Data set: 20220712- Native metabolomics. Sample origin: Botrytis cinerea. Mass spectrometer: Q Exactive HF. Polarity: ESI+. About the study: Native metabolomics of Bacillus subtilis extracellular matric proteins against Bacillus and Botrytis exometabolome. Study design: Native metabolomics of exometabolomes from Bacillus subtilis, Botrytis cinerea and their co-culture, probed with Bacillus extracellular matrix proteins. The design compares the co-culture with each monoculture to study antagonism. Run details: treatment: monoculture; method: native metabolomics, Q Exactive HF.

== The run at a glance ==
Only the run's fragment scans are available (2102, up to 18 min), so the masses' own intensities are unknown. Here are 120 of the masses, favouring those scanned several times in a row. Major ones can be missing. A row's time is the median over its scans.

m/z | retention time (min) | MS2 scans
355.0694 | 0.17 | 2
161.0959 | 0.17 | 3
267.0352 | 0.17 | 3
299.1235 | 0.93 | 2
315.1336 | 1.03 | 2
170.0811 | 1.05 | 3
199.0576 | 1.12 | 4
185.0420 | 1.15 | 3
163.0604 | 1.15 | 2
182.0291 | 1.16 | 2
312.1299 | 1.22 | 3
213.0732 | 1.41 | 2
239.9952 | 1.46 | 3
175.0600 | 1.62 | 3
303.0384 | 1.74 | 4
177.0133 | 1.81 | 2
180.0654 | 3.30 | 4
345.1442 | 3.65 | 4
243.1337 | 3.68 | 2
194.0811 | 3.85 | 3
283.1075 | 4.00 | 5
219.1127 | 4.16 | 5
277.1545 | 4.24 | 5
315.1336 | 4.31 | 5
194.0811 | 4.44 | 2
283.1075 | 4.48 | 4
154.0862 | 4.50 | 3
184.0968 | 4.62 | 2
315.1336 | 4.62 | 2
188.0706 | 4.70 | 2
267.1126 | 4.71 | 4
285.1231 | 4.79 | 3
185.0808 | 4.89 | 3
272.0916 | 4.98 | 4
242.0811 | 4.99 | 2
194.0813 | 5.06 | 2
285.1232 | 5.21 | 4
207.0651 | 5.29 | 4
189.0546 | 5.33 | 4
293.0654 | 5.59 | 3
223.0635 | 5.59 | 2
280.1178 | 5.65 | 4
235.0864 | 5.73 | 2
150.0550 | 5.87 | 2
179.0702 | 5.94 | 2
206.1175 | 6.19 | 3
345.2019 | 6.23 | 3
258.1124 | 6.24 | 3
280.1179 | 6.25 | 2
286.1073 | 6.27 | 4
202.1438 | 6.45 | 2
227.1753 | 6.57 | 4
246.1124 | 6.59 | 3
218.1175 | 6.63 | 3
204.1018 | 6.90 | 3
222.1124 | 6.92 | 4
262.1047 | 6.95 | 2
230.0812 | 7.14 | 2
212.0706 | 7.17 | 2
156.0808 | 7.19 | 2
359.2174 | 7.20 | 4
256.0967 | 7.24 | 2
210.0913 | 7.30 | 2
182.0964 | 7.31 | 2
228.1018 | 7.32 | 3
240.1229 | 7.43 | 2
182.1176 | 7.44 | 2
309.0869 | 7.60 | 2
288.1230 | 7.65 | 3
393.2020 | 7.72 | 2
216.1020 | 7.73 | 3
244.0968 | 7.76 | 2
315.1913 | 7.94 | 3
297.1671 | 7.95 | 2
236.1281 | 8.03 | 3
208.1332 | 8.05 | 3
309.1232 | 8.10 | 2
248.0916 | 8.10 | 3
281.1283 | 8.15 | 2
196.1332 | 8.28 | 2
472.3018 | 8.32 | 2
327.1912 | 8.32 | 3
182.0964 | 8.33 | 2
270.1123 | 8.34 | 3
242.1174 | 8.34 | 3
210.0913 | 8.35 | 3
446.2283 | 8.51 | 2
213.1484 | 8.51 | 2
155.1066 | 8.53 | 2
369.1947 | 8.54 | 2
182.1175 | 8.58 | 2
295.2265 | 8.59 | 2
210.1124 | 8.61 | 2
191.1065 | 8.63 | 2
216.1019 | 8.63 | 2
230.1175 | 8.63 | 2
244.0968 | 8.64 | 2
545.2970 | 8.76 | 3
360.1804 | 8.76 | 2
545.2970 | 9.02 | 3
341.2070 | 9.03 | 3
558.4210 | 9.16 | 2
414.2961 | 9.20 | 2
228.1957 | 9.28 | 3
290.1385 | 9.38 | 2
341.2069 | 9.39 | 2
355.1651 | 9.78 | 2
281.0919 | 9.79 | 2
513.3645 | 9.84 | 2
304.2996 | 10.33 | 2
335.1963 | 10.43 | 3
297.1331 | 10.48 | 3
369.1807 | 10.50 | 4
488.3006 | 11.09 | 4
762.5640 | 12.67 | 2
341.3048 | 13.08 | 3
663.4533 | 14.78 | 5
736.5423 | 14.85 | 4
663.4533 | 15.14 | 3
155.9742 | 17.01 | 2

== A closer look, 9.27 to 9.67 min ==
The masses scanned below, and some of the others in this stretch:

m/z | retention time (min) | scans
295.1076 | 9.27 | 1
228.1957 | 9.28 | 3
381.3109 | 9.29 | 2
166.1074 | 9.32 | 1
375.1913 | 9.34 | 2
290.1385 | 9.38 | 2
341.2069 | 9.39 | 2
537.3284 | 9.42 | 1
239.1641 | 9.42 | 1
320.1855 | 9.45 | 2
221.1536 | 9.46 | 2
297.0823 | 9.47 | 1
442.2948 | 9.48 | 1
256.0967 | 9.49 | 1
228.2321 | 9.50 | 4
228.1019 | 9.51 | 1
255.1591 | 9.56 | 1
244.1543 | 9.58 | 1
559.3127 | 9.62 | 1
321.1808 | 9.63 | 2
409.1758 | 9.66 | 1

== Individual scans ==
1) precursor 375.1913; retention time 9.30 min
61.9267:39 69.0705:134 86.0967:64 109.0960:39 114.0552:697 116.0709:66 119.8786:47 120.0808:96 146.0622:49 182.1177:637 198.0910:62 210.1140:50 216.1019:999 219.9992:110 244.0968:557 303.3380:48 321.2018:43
C20H27N2O5+; most likely C20H26N2O5 as [M+H]+. No structure assigned. Confidence 0.82. Class: Carboxylic acids and derivatives.
Fragment ions: 244.0968 = C14H14NO3+; 216.1019 = C13H14NO2+; 198.0910 = C13H12NO+; 182.1177 = C10H16NO2+; 120.0808 = C8H10N+; 116.0709 = C5H10NO2+; 114.0552 = C5H8NO2+; 86.0967 = C5H12N+; 69.0705 = C5H9+

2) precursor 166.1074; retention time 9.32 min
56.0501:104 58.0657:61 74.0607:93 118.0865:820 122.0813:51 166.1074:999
[M+H]+ of C6H15NO4; best candidate, uncertain: 2-hydroxy-N,N-bis(2-hydroxyethyl)ethanamine oxide, [O-][N+](CCO)(CCO)CCO. Confidence 0.63. Class: Organonitrogen compounds.
Fragment ions: 166.1074 = precursor; 122.0813 = C4H12NO3+ (loss of C2H4O); 118.0865 = C5H12NO2+ (loss of CH4O2); 74.0607 = C3H8NO+ (loss of C3H8O3); 58.0657 = C3H8N+; 56.0501 = C3H6N+
Candidates for C6H15NO4 [M+H]+, with the chance of each: 2-hydroxy-N,N-bis(2-hydroxyethyl)ethanamine oxide, [O-][N+](CCO)(CCO)CCO: 63%; other: 37%

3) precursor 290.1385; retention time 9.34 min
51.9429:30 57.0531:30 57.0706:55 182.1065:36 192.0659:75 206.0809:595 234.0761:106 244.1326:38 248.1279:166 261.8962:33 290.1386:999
C16H20NO4+; most likely C16H19NO4 as [M+H]+. No structure assigned. Confidence 0.87.
Fragment ions: 290.1386 = precursor; 248.1279 = C14H18NO3+ (loss of C2H2O); 244.1326 = C15H18NO2+ (loss of CH2O2); 234.0761 = C12H12NO4+ (loss of C4H8); 206.0809 = C11H12NO3+ (loss of C5H8O); 192.0659 = C10H10NO3+ (loss of C6H10O); 57.0706 = C4H9+

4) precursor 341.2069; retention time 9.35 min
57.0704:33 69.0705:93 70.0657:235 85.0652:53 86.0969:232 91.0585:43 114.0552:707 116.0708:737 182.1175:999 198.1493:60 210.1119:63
C17H29N2O5+; most likely C17H28N2O5 as [M+H]+. No structure assigned. Confidence 0.89. Class: Carboxylic acids and derivatives.
Fragment ions: 210.1119 = C11H16NO3+; 198.1493 = C11H20NO2+; 182.1175 = C10H16NO2+; 116.0708 = C5H10NO2+; 114.0552 = C5H8NO2+; 86.0969 = C5H12N+; 85.0652 = C5H9O+; 70.0657 = C4H8N+; 69.0705 = C5H9+

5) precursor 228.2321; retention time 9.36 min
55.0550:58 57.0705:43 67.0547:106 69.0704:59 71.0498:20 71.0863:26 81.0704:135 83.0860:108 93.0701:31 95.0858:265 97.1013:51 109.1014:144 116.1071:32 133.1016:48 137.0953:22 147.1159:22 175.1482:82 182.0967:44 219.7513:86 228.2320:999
C14H30NO+; most likely C14H29NO as [M+H]+. No structure assigned. Confidence 0.82.
Fragment ions: 228.2320 = precursor; 116.1071 = C6H14NO+; 109.1014 = C8H13+; 97.1013 = C7H13+; 95.0858 = C7H11+; 93.0701 = C7H9+; 83.0860 = C6H11+; 81.0704 = C6H9+; 71.0863 = C5H11+; 71.0498 = C4H7O+; 69.0704 = C5H9+; 67.0547 = C5H7+; 57.0705 = C4H9+; 55.0550 = C4H7+

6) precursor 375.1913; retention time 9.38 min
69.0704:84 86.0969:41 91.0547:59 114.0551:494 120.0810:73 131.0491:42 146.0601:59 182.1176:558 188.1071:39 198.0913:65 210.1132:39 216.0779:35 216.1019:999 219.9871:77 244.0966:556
C20H27N2O5+; most likely C20H26N2O5 as [M+H]+. No structure assigned. Confidence 0.82. Class: Carboxylic acids and derivatives.
Fragment ions: 244.0966 = C14H14NO3+; 216.1019 = C13H14NO2+; 198.0913 = C13H12NO+; 182.1176 = C10H16NO2+; 146.0601 = C9H8NO+; 131.0491 = C9H7O+; 120.0810 = C8H10N+; 114.0551 = C5H8NO2+; 91.0547 = C7H7+; 86.0969 = C5H12N+; 69.0704 = C5H9+

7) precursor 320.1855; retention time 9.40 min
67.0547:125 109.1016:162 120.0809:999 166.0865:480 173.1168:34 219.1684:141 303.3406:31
C18H26NO4+; most likely C18H25NO4 as [M+H]+. No structure assigned. Confidence 0.98. Class: Carboxylic acids and derivatives.
Fragment ions: 166.0865 = C9H12NO2+; 120.0809 = C8H10N+; 109.1016 = C8H13+; 67.0547 = C5H7+
Candidates for C18H25NO4 [M+H]+, with the chance of each: CC(=O)CCCCCCC(=O)NC(Cc1ccccc1)C(=O)O (in silico): 11%; other: 89%

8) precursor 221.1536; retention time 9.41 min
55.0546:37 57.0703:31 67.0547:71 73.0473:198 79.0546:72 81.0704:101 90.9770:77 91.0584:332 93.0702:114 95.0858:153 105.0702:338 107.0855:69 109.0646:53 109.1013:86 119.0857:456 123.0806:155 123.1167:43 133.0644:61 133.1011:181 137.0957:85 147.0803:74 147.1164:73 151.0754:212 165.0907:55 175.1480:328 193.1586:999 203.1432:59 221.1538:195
Composition C14H21O2+; not identified further. Confidence 1.00.
Fragment ions: 221.1538 = precursor; 203.1432 = C14H19O+ (loss of H2O); 193.1586 = C13H21O+ (loss of CO); 175.1480 = C13H19+ (loss of CH2O2); 165.0907 = C10H13O2+ (loss of C4H8); 151.0754 = C9H11O2+ (loss of C5H10); 147.1164 = C11H15+ (loss of C3H6O2); 147.0803 = C10H11O+ (loss of C4H10O); 137.0957 = C9H13O+ (loss of C5H8O); 133.1011 = C10H13+ (loss of C4H8O2); 133.0644 = C9H9O+ (loss of C5H12O); 123.1167 = C9H15+ (loss of C5H6O2); 123.0806 = C8H11O+ (loss of C6H10O); 119.0857 = C9H11+; 109.1013 = C8H13+; 109.0646 = C7H9O+; 107.0855 = C8H11+; 105.0702 = C8H9+; 95.0858 = C7H11+; 93.0702 = C7H9+; 81.0704 = C6H9+; 79.0546 = C6H7+; 67.0547 = C5H7+

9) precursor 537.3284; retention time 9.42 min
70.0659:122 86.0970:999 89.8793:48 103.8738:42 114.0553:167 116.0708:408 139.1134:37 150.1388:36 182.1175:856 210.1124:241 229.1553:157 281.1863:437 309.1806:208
C27H45N4O7+; most likely C27H44N4O7 as [M+H]+. No structure assigned. Confidence 0.96. Class: Carboxylic acids and derivatives.
Fragment ions: 309.1806 = C16H25N2O4+; 281.1863 = C15H25N2O3+; 229.1553 = C11H21N2O3+; 210.1124 = C11H16NO3+; 182.1175 = C10H16NO2+; 116.0708 = C5H10NO2+; 114.0553 = C5H8NO2+; 86.0970 = C5H12N+; 70.0659 = C4H8N+

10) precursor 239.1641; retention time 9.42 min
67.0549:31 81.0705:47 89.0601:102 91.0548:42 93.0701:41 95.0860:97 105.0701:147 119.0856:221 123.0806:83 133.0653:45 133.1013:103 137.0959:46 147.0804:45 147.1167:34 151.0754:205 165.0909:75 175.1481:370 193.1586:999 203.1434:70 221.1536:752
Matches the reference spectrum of 3,4-Dimethyl-5-pentyl-2-furanpropanoic acid. Formula C14H22O3, ion [M+H]+, structure CCCCCc1oc(CCC(=O)O)c(C)c1C. Belongs to Lipids and lipid-like molecules > Fatty Acyls.
Fragment ions: 221.1536 = C14H21O2+ (loss of H2O); 203.1434 = C14H19O+ (loss of 2 H2O); 193.1586 = C13H21O+ (loss of CH2O2); 175.1481 = C13H19+ (loss of CH2O2 + H2O); 165.0909 = C10H13O2+ (loss of C4H10O); 151.0754 = C9H11O2+ (loss of C5H12O); 147.1167 = C11H15+ (loss of C3H8O3); 137.0959 = C9H13O+; 133.1013 = C10H13+; 123.0806 = C8H11O+; 119.0856 = C9H11+; 105.0701 = C8H9+; 95.0860 = C7H11+; 93.0701 = C7H9+; 91.0548 = C7H7+; 81.0705 = C6H9+; 67.0549 = C5H7+

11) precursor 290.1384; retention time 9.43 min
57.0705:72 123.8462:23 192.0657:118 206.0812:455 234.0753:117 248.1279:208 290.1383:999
C16H20NO4+; most likely C16H19NO4 as [M+H]+. No structure assigned. Confidence 0.88.
Fragment ions: 290.1383 = precursor; 248.1279 = C14H18NO3+ (loss of C2H2O); 206.0812 = C11H12NO3+ (loss of C5H8O); 192.0657 = C10H10NO3+ (loss of C6H10O); 57.0705 = C4H9+

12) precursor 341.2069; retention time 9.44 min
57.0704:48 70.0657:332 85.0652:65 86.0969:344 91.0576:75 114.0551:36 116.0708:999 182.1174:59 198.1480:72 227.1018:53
C17H29N2O5+; most likely C17H28N2O5 as [M+H]+. No structure assigned. Confidence 0.99. Class: Carboxylic acids and derivatives.
Fragment ions: 182.1174 = C10H16NO2+; 116.0708 = C5H10NO2+; 86.0969 = C5H12N+; 85.0652 = C5H9O+; 70.0657 = C4H8N+; 57.0704 = C4H9+
Candidates for C17H28N2O5 [M+H]+, with the chance of each: CCC(C)C(=O)C(=O)NC(C(=O)N1CCCC1C(=O)O)C(C)CC (in silico): 8%; CCC(C)C(NC(=O)C(=O)CC(C)C)C(=O)N1CCCC1C(=O)O (in silico): 3%; other: 89%

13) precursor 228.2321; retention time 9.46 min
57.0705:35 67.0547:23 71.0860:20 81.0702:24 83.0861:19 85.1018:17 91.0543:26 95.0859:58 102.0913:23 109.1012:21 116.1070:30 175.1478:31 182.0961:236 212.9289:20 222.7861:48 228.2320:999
C14H30NO+; most likely C14H29NO as [M+H]+. No structure assigned.

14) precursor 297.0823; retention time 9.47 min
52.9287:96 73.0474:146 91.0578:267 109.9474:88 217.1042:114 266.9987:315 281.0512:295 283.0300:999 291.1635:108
Probably not a sample metabolite as such: iron adduct ion, FeC10H25O4S+. Confidence 0.68.

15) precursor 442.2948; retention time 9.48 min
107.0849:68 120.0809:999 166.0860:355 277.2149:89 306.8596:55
C27H40NO4+; most likely C27H39NO4 as [M+H]+. No structure assigned. Confidence 0.88. Class: Carboxylic acids and derivatives.
Fragment ions: 166.0860 = C9H12NO2+; 120.0809 = C8H10N+; 107.0849 = C8H11+

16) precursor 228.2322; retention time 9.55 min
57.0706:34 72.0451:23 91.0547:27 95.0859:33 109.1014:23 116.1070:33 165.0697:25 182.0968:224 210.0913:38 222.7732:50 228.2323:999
Best ion formula, uncertain: C14H30NO+.

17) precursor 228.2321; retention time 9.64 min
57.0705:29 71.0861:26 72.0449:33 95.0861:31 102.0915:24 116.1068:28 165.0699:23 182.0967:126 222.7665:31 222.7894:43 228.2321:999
Best ion formula, uncertain: C14H30NO+.

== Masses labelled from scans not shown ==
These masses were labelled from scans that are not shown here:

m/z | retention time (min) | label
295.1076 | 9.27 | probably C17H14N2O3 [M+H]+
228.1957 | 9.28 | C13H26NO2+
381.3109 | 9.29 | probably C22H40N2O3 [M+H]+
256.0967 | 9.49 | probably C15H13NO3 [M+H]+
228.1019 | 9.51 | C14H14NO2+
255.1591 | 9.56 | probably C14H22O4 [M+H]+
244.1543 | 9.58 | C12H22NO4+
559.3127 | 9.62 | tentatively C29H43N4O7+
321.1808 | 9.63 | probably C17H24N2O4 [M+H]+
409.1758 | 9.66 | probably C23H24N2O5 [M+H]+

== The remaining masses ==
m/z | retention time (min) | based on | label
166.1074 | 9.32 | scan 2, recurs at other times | tentatively 2-hydroxy-N,N-bis(2-hydroxyethyl)ethanamine oxide, C6H15NO4 [M+H]+, usually a lab contaminant (perhaps background, or a peak's tail)
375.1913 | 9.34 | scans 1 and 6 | probably C20H26N2O5 [M+H]+
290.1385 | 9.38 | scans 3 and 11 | probably C16H19NO4 [M+H]+
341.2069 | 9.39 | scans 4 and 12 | probably C17H28N2O5 [M+H]+
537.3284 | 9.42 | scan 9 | probably C27H44N4O7 [M+H]+
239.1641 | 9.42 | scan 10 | putatively 3,4-Dimethyl-5-pentyl-2-furanpropanoic acid, C14H22O3 [M+H]+
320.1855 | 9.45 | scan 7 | probably C18H25NO4 [M+H]+
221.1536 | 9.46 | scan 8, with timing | probably [M+H-H2O]+ of the molecule that gives 239.1641 (putatively 3,4-Dimethyl-5-pentyl-2-furanpropanoic acid)
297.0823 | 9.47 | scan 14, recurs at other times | probably an iron adduct ion (perhaps background, or a peak's tail)
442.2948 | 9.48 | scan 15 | probably C27H39NO4 [M+H]+
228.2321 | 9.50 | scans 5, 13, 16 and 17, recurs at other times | probably C14H29NO [M+H]+ (perhaps background, or a peak's tail)

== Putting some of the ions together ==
- At 9.42 min, 2 masses probably come from one molecule, putatively 3,4-Dimethyl-5-pentyl-2-furanpropanoic acid (C14H22O3): 239.1641 [M+H]+ and 221.1536 [M+H-H2O]+.